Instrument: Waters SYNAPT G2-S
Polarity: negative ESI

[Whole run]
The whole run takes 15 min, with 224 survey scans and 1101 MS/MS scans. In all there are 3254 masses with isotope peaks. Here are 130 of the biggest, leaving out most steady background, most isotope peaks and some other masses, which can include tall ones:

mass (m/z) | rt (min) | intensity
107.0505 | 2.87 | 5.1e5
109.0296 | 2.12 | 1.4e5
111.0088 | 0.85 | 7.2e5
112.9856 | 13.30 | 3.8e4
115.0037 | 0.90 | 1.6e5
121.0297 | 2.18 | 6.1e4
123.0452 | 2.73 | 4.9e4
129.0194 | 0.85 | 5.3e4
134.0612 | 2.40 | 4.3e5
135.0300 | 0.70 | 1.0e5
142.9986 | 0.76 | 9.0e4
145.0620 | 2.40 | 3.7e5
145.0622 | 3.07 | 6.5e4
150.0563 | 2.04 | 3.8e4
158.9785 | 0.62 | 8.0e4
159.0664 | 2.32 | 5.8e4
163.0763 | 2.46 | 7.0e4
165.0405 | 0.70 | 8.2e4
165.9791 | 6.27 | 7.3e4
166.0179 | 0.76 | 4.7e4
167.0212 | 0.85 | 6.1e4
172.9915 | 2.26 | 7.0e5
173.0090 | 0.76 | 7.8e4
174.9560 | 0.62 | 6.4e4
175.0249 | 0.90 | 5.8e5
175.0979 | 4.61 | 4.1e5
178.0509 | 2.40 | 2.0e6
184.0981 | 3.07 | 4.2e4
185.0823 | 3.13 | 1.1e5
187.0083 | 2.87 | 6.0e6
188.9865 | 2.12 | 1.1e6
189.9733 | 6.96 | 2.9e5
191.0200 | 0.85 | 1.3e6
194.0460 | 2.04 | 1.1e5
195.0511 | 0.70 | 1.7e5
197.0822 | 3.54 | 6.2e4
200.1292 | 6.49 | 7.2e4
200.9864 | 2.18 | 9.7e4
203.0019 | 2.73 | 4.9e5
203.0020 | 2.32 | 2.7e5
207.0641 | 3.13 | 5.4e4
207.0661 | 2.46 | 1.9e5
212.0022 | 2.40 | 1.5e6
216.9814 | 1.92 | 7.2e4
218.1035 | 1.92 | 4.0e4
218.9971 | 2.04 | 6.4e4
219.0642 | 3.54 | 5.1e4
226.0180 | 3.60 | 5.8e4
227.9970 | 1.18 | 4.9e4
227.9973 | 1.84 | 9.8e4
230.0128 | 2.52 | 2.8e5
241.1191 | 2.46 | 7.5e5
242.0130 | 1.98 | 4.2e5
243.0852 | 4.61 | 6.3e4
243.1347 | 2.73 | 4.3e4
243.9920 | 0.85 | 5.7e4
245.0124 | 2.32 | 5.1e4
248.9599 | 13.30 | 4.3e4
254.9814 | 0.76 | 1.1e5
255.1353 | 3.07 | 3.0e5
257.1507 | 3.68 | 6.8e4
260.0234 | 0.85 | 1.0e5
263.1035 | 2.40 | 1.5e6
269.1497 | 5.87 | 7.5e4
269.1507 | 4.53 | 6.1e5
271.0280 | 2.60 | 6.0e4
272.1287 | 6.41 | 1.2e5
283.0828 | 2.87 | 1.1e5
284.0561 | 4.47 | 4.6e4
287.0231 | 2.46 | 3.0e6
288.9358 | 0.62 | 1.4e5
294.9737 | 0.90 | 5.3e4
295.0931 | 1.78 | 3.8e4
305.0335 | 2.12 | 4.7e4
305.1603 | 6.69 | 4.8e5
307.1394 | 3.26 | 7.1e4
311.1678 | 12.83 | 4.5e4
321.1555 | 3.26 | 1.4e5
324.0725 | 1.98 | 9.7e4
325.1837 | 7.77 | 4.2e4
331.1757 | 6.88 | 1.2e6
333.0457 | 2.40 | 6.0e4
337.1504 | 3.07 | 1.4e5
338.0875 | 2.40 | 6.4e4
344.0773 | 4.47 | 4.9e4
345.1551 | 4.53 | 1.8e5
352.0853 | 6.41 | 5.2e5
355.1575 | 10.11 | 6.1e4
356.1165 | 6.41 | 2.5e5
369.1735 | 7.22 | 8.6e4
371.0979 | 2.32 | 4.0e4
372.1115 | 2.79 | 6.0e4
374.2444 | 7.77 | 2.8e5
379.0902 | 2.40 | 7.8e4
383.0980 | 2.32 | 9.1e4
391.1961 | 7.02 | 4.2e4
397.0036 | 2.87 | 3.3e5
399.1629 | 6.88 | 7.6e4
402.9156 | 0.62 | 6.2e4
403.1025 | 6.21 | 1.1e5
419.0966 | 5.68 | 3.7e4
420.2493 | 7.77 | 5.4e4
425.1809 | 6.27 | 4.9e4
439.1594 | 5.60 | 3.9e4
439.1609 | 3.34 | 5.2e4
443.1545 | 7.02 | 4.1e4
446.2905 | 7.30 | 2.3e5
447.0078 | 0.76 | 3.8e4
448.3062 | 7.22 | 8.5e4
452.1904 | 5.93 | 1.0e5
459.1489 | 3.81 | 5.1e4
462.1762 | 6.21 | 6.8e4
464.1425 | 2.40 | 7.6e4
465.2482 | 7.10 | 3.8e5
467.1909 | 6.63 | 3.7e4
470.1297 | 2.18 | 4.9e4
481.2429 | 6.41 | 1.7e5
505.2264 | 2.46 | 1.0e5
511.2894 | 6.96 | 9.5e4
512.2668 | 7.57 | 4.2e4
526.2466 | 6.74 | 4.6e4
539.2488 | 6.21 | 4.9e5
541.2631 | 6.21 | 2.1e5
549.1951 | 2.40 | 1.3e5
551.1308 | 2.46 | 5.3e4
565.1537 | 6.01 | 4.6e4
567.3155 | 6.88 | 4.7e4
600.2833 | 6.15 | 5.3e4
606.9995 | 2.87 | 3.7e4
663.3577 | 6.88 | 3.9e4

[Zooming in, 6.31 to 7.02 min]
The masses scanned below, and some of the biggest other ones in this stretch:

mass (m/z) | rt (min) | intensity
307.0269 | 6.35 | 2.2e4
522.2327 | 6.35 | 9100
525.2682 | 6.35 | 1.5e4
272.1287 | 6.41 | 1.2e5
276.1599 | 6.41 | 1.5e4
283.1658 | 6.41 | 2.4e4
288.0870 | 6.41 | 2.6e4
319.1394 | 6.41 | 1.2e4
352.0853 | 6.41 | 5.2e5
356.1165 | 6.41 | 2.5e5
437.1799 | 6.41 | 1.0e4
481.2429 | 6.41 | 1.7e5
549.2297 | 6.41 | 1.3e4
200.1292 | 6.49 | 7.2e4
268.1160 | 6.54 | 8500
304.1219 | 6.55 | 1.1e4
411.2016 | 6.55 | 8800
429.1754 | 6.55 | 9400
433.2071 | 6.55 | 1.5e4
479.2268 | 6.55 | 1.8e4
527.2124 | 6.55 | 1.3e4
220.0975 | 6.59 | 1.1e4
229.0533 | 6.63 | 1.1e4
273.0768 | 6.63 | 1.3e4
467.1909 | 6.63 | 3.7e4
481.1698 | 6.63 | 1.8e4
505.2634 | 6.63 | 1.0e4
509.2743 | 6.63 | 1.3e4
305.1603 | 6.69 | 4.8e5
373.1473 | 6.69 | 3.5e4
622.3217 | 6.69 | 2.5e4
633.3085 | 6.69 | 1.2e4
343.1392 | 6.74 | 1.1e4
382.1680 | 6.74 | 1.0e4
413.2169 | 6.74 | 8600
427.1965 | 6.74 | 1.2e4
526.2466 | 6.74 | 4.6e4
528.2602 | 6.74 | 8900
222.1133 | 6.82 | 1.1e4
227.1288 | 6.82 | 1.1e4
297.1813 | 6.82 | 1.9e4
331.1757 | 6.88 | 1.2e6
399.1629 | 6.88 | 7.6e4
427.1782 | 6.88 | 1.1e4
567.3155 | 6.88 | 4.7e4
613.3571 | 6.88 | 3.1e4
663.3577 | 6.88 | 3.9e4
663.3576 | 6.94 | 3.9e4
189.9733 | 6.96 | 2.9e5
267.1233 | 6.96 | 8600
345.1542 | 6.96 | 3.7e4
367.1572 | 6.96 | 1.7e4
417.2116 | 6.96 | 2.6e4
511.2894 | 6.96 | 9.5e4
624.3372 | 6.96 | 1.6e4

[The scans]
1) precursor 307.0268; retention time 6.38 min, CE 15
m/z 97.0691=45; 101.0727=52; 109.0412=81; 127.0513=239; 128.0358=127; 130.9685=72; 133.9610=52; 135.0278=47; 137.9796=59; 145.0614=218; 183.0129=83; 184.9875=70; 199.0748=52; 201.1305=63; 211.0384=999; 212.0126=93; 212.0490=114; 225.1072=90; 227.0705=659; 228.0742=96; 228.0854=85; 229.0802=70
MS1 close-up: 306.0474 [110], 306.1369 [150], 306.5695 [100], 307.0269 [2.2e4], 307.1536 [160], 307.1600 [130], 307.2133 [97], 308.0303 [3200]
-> Tentative composition C14H11O6S-.

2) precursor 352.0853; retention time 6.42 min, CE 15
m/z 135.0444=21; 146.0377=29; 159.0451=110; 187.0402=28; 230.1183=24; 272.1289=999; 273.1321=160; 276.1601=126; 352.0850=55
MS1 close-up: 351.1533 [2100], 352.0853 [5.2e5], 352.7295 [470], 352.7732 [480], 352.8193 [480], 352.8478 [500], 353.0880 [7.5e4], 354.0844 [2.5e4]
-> Ion C16H18NO6S-, likely [M-H]- of C16H19NO6S; structure open.
Peaks:
- 352.0850 C16H18NO6S- (precursor)
- 272.1289 C16H18NO3- (SO3 lost)
- 159.0451 C10H7O2-

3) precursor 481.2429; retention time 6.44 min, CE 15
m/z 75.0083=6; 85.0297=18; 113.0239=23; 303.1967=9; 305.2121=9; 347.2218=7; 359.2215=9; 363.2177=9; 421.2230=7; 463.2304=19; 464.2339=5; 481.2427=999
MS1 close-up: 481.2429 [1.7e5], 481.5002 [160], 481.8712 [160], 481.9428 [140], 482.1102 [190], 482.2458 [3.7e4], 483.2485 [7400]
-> The ion is C25H37O9-.
Peaks:
- 481.2427 C25H37O9- (precursor)
- 463.2304 C25H35O8- (H2O lost)
- 421.2230 C23H33O7- (C2H4O2 lost)
- 363.2177 C21H31O5-
- 359.2215 C22H31O4-
- 347.2218 C21H31O4-
- 305.2121 C19H29O3-
- 303.1967 C19H27O3-
- 113.0239 C5H5O3-
- 85.0297 C4H5O2-
- 75.0083 C2H3O3-

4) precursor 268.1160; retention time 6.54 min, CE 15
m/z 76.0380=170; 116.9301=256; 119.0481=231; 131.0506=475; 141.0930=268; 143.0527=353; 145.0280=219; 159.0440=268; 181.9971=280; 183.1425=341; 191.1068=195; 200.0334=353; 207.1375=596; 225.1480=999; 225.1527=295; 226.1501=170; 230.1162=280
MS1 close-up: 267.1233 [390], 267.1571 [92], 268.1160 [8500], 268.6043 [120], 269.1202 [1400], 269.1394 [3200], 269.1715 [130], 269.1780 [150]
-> Tentative composition C11H19NNaO5-. Another ion of the same compound would help confirm this. Some main peaks are unassigned, so the spectrum may be mixed.

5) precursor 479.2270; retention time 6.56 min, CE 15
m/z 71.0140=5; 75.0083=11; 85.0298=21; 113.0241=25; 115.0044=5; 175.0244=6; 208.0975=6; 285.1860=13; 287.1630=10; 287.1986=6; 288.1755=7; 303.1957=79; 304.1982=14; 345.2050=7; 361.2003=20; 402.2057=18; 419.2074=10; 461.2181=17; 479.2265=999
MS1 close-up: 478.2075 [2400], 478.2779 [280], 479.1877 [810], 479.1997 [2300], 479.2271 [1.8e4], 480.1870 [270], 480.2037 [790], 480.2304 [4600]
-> Tentative composition C25H35O9-.
Peaks:
- 479.2265 C25H35O9- (precursor)
- 461.2181 C25H33O8- (H2O lost)
- 419.2074 C23H31O7- (C2H4O2 lost)
- 361.2003 C21H29O5-
- 345.2050 C21H29O4-
- 303.1957 C19H27O3-
- 287.1630 C18H23O3-
- 285.1860 C19H25O2-
- 175.0244 C6H7O6-
- 115.0044 C4H3O4-
- 113.0241 C5H5O3-
- 85.0298 C4H5O2-
- 75.0083 C2H3O3-
- 71.0140 C3H3O2-

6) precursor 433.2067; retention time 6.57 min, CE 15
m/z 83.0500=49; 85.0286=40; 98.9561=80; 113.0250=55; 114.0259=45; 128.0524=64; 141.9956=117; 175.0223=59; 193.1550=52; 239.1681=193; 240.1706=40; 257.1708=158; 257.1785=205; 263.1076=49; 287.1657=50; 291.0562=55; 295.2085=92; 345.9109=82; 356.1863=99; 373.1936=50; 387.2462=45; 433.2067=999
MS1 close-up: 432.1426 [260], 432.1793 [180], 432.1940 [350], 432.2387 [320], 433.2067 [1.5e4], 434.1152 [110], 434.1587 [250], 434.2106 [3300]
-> The ion is C20H33O10-. A better scan would help confirm this.

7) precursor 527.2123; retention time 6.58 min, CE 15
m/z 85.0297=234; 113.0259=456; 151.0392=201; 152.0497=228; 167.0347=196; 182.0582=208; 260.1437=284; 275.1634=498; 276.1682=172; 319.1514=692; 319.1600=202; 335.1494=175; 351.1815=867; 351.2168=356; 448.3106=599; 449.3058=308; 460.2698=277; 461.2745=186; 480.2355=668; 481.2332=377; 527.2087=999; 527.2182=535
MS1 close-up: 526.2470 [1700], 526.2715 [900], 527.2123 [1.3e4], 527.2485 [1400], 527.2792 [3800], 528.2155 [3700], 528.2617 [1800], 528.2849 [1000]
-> Tentative composition C25H35O12-. The call may need more than this one scan.

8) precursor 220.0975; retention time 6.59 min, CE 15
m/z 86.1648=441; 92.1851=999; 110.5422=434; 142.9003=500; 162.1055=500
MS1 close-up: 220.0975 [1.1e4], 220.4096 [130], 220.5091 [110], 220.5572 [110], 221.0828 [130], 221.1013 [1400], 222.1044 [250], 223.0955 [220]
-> Tentative composition C12H14NO3-. A better scan would help confirm this. Some main peaks are unassigned, so the spectrum may be mixed.

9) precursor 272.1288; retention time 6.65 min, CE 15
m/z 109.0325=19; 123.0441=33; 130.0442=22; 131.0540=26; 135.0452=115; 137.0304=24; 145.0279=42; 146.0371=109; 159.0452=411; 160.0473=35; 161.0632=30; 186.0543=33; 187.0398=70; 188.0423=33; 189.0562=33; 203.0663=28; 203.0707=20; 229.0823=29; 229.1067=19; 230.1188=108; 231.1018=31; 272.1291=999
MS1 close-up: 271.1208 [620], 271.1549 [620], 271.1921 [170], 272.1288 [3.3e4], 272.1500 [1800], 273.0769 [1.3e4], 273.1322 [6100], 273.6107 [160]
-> This mass peaks at the same time as that of scan 2, which has this ion among its fragments, so it may be a piece broken off in the ion source. From this scan alone: Ion C16H18NO3-, likely [M-H]- of C16H19NO3; structure open.
Peaks:
- 272.1291 C16H18NO3- (precursor)
- 231.1018 C14H15O3- (C2H3N lost)
- 230.1188 C14H16NO2- (C2H2O lost)
- 203.0707 C12H11O3- (C4H7N lost)
- 189.0562 C11H9O3- (C5H9N lost)
- 187.0398 C11H7O3- (C5H11N lost)
- 159.0452 C10H7O2-
- 135.0452 C8H7O2-
- 123.0441 C7H7O2-
Chance of each structure for C16H19NO3 [M-H]-:
- O=C(C=CC=Cc1ccc(O)c(O)c1)N1CCCCC1 0.27
- other 0.73

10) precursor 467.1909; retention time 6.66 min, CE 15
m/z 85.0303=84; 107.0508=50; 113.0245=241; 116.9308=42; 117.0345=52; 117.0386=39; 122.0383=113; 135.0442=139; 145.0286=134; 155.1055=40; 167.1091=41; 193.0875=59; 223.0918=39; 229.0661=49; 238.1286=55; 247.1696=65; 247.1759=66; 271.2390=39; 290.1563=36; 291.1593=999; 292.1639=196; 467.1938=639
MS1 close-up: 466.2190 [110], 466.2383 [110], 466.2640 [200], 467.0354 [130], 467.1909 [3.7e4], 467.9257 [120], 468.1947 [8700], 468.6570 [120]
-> Tentative composition C23H31O10-.
Peaks:
- 467.1938 C23H31O10- (precursor)
- 291.1593 C17H23O4-
- 247.1696 C16H23O2-
- 229.0661 C17H9O-
- 193.0875 C11H13O3-
- 167.1091 C10H15O2-
- 145.0286 C9H5O2-
- 135.0442 C8H7O2-
- 117.0345 C8H5O-
- 113.0245 C5H5O3-
- 107.0508 C7H7O-
- 85.0303 C4H5O2-

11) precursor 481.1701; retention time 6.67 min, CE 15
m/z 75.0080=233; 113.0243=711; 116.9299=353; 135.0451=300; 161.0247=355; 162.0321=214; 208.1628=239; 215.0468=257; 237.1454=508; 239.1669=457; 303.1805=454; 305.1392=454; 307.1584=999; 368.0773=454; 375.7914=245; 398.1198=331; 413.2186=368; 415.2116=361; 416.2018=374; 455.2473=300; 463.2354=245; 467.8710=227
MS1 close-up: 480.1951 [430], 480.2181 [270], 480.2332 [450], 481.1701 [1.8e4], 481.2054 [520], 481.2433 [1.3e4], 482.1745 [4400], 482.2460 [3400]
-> Tentative composition C23H29O11-.

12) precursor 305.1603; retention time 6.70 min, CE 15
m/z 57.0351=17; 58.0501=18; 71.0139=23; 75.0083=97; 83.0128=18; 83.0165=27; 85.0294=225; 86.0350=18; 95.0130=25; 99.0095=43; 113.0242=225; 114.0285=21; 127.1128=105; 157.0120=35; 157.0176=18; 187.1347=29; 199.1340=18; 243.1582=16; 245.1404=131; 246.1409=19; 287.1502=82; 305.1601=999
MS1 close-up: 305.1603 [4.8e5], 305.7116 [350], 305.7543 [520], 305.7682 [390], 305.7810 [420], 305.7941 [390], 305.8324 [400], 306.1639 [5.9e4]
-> Tentative composition C14H25O7-.
Peaks:
- 305.1601 C14H25O7- (precursor)
- 287.1502 C14H23O6- (H2O lost)
- 245.1404 C12H21O5- (C2H4O2 lost)
- 199.1340 C11H19O3-
- 187.1347 C10H19O3-
- 127.1128 C8H15O-
- 113.0242 C5H5O3-
- 99.0095 C4H3O3-
- 95.0130 C5H3O2-
- 85.0294 C4H5O2-
- 83.0128 C4H3O2-
- 75.0083 C2H3O3-
- 71.0139 C3H3O2-
- 57.0351 C3H5O-

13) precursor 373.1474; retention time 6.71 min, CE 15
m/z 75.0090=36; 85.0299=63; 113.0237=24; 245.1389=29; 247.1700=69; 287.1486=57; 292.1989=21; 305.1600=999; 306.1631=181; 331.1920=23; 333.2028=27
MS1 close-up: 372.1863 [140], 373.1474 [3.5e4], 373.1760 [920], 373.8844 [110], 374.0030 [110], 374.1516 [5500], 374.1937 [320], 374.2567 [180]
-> Comes out with scan 12, and the two masses fit one molecule, C14H26O7, as [M-H]- there and [M-H+HCOONa]- here. So this ion is probably C15H26NaO9-.
Peaks:
- 287.1486 C12H24NaO6- (C3H2O3 lost)
- 85.0299 C4H5O2-

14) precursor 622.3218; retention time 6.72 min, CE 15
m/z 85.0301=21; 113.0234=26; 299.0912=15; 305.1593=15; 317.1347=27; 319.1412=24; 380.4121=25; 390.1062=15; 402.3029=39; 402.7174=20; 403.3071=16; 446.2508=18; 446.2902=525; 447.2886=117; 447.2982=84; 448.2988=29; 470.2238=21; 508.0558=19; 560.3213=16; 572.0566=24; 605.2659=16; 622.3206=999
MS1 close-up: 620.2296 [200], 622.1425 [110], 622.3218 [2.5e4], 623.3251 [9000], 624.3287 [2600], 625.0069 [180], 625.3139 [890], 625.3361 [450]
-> Tentative composition C32H48NO11-.
Peaks:
- 622.3206 C32H48NO11- (precursor)
- 447.2982 C23H43O8-
- 447.2886 C30H39O3-
- 446.2902 C26H40NO5-
- 402.3029 C25H40NO3-
- 319.1412 C14H23O8-
- 317.1347 C25H17-
- 113.0234 C5H5O3-
- 85.0301 C4H5O2-

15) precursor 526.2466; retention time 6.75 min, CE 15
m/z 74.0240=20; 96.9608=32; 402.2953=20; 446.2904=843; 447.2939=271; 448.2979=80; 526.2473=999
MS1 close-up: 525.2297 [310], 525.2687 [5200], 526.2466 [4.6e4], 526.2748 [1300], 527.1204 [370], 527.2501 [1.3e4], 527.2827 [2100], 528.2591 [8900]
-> Tentative composition C26H40NO8S-.
Peaks:
- 526.2473 C26H40NO8S- (precursor)
- 446.2904 C26H40NO5- (SO3 lost)

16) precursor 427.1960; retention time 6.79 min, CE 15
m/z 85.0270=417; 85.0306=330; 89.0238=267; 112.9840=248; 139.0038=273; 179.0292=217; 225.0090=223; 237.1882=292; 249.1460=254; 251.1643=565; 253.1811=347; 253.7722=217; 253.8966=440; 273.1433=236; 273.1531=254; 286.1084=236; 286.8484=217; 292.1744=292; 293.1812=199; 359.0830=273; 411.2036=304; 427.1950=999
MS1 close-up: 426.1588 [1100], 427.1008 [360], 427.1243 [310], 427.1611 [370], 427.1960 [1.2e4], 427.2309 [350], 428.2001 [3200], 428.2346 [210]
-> Tentative composition C21H31O9-. A better scan would help confirm this.

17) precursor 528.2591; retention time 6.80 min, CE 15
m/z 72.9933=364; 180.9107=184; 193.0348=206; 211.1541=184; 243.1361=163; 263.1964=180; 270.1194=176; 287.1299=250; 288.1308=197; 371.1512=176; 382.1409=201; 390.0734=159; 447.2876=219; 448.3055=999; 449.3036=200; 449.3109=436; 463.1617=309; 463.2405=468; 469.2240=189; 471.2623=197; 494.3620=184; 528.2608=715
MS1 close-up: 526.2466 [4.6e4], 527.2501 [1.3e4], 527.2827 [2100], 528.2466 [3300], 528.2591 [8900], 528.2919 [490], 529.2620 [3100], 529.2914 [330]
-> Precursor loses SO3 to 448.3055. Formula: undetermined. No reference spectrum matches.

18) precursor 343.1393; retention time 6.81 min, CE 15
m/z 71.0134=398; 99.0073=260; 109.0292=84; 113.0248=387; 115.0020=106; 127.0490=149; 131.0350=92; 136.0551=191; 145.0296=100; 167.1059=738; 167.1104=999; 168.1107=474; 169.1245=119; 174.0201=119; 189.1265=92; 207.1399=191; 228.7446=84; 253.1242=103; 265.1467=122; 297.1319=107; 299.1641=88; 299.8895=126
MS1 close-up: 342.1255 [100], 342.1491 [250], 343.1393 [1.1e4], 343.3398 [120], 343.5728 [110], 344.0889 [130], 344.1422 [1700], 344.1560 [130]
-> Tentative composition C16H23O8-. Some main peaks are unassigned, so the spectrum may be mixed.

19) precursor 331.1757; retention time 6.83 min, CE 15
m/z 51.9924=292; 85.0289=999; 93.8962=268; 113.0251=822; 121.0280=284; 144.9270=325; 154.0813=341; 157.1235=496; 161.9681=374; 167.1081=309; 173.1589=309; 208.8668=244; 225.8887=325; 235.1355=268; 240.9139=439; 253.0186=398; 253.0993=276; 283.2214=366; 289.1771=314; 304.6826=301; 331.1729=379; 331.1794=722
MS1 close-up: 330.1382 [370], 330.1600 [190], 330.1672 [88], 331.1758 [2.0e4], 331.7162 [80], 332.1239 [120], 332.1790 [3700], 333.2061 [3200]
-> Tentative composition C16H27O7-. Some main peaks are unassigned, so the spectrum may be mixed.

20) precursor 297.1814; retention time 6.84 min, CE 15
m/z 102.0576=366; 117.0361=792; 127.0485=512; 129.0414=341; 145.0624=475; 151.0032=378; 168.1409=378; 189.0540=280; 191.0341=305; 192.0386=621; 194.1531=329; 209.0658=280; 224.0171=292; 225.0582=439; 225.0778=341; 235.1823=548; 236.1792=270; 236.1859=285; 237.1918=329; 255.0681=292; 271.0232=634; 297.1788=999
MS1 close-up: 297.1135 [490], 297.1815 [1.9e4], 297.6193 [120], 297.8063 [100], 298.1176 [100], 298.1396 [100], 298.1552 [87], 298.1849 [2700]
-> Precursor loses C5H7NO3 to 168.1409. Formula: undetermined. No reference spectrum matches.

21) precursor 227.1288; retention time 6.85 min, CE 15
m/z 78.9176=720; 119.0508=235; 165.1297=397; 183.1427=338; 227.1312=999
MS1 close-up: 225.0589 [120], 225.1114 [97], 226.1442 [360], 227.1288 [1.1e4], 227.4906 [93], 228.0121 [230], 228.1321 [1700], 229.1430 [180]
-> Ion C12H19O4-, likely [M-H]- of C12H20O4; structure open.

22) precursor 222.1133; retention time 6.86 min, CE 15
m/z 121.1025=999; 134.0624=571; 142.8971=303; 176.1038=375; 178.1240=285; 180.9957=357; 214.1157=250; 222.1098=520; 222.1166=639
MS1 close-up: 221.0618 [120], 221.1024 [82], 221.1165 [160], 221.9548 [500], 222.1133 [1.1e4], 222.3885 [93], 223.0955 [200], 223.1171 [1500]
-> The ion is C12H16NO3-.
Peaks:
- 178.1240 C11H16NO- (CO2 lost)
- 134.0624 C8H8NO- (C4H8O2 lost)
- 121.1025 C9H13-

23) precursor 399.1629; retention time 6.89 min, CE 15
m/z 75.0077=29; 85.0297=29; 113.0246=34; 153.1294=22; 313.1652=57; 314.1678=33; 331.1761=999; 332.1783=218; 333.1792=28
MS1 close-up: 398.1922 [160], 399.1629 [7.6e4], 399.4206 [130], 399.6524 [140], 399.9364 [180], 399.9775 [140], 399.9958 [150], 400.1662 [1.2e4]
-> Elutes with scan 19, and together they fit one molecule, C16H28O7, as [M-H]- there and [M-H+HCOONa]- here. [M-H+HCOONa]- of C16H28O7; a weak lead is CC1CCC(C(C)C)C(OC2OC(C(=O)O)C(O)C(O)C2O)C1 or something close to it. Another ion of the same compound would help confirm this.

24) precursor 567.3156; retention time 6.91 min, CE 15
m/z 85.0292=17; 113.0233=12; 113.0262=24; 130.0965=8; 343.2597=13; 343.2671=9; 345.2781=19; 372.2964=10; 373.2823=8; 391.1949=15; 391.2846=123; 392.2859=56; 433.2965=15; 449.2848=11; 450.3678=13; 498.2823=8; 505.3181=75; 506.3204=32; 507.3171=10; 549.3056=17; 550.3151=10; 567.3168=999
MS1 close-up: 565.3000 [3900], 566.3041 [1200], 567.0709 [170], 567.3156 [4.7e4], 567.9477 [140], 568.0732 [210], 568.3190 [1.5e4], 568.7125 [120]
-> [M-H]- of C30H48O10; a weak lead is deoxycholic acid 3-glucuronide, CC(CCC(=O)O)C1CCC2C3CCC4CC(OC5OC(C(=O)O)C(O)C(O)C5O)CCC4(C)C3CC(O)C12C or something close to it.
Peaks:
- 567.3168 C30H47O10- (precursor)
- 549.3056 C30H45O9- (H2O lost)
- 505.3181 C29H45O7- (CH2O3 lost)
- 433.2965 C26H41O5-
- 391.2846 C24H39O4-
- 391.1949 C18H31O9-
- 345.2781 C23H37O2-
- 343.2671 C23H35O2-
- 113.0233 C5H5O3-
- 85.0292 C4H5O2-
Chance of each structure for C30H48O10 [M-H]-:
- deoxycholic acid 3-glucuronide, CC(CCC(=O)O)C1CCC2C3CCC4CC(OC5OC(C(=O)O)C(O)C(O)C5O)CCC4(C)C3CC(O)C12C 0.47
- hyodeoxycholate 6-O-(beta-glucuronate), CC(CCC(=O)O)C1CCC2C3CC(OC4OC(C(=O)O)C(O)C(O)C4O)C4CC(O)CCC4(C)C3CCC12C 0.06
- other 0.47

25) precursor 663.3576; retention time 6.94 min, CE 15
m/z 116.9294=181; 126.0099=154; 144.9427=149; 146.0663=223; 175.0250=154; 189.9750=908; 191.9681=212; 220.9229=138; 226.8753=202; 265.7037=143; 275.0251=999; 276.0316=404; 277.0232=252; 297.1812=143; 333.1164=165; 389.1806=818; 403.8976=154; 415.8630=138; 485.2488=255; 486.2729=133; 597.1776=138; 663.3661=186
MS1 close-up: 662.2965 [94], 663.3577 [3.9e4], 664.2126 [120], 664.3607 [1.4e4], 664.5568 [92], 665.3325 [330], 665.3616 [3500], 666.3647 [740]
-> Ion C32H55O14-, likely [2M-H]- of C16H28O7; structure open. Another ion of the same compound would help confirm this.
Peaks:
- 663.3661 C32H55O14- (precursor)
- 389.1806 C18H29O9-
- 333.1164 C21H17O4-
- 175.0250 C6H7O6-

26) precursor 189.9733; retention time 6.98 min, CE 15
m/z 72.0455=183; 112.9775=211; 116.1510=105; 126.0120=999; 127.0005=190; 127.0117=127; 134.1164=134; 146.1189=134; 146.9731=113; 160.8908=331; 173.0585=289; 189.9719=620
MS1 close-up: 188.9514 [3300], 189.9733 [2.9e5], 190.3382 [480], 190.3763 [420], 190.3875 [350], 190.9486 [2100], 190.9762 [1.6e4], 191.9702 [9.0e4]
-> The ion is C6H5ClNO2S-. A better scan would help confirm this.

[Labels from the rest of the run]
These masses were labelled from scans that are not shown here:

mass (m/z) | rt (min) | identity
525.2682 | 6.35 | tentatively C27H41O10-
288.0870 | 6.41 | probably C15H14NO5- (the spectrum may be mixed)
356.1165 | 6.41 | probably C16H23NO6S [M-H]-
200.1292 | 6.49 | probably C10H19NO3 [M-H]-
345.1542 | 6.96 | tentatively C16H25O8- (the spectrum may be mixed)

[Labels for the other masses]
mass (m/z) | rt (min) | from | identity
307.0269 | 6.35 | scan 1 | tentatively C14H11O6S-
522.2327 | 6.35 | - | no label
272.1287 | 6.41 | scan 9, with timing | C16H18NO3-, probably an in-source fragment of the molecule that gives 352.0853 (C16H19NO6S)
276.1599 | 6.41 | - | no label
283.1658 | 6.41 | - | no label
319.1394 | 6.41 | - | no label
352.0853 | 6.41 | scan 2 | probably C16H19NO6S [M-H]-
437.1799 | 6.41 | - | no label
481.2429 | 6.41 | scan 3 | C25H37O9-
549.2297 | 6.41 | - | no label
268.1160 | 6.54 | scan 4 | tentatively C11H19NNaO5- (the spectrum may be mixed)
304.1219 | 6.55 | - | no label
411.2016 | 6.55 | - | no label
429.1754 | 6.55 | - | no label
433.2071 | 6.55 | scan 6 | probably C20H33O10-
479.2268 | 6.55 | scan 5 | tentatively C25H35O9-
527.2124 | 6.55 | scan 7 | tentatively C25H35O12-
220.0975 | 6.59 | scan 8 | tentatively C12H14NO3- (the spectrum may be mixed)
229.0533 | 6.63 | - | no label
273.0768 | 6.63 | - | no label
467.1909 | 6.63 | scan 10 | tentatively C23H31O10-
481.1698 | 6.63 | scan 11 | tentatively C23H29O11-
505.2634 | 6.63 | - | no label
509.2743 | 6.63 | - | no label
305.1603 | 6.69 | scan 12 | tentatively C14H25O7-, which with 373.1473 and 633.3085 fits [M-H]- of C14H26O7
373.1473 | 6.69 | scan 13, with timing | probably [M-H+HCOONa]- of the molecule that gives 305.1603 (tentatively C14H26O7)
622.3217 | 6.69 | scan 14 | tentatively C32H48NO11-
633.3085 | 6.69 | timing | probably [2M+Na-2H]- of the molecule that gives 305.1603 (tentatively C14H26O7)
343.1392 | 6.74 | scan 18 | tentatively C16H23O8- (the spectrum may be mixed)
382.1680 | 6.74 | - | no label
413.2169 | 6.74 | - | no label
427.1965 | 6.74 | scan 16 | tentatively C21H31O9-
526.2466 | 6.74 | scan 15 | tentatively C26H40NO8S-
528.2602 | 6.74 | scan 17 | no label
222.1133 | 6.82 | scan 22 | C12H16NO3-
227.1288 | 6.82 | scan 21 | probably C12H20O4 [M-H]-
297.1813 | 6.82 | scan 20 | no label
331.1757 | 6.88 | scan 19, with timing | probably [M-H]- of the molecule that gives 399.1629 (tentatively CC1CCC(C(C)C)C(OC2OC(C(=O)O)C(O)C(O)C2O)C1 or an isomer)
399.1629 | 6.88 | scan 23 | tentatively CC1CCC(C(C)C)C(OC2OC(C(=O)O)C(O)C(O)C2O)C1 or an isomer, C16H28O7 [M-H+HCOONa]-
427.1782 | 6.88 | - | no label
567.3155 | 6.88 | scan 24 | tentatively deoxycholic acid 3-glucuronide or an isomer, C30H48O10 [M-H]-
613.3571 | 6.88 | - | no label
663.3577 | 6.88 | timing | probably [2M-H]- of the molecule that gives 399.1629 (tentatively CC1CCC(C(C)C)C(OC2OC(C(=O)O)C(O)C(O)C2O)C1 or an isomer)
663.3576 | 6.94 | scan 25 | probably C16H28O7 [2M-H]-
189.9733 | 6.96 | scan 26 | probably C6H5ClNO2S-
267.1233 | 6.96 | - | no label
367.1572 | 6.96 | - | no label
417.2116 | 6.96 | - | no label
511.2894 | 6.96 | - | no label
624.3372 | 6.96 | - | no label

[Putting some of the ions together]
- At 6.41 min, 2 masses probably come from one molecule, C16H19NO6S: 352.0853 [M-H]- and 272.1287 fragment.
- At 6.69 min, 3 masses probably come from one molecule, C14H26O7: 305.1603 [M-H]-, 373.1473 [M-H+HCOONa]- and 633.3085 [2M+Na-2H]-.
- At 6.88 min, 3 masses probably come from one molecule, tentatively CC1CCC(C(C)C)C(OC2OC(C(=O)O)C(O)C(O)C2O)C1 or an isomer (C16H28O7): 399.1629 [M-H+HCOONa]-, 331.1757 [M-H]- and 663.3577 [2M-H]-.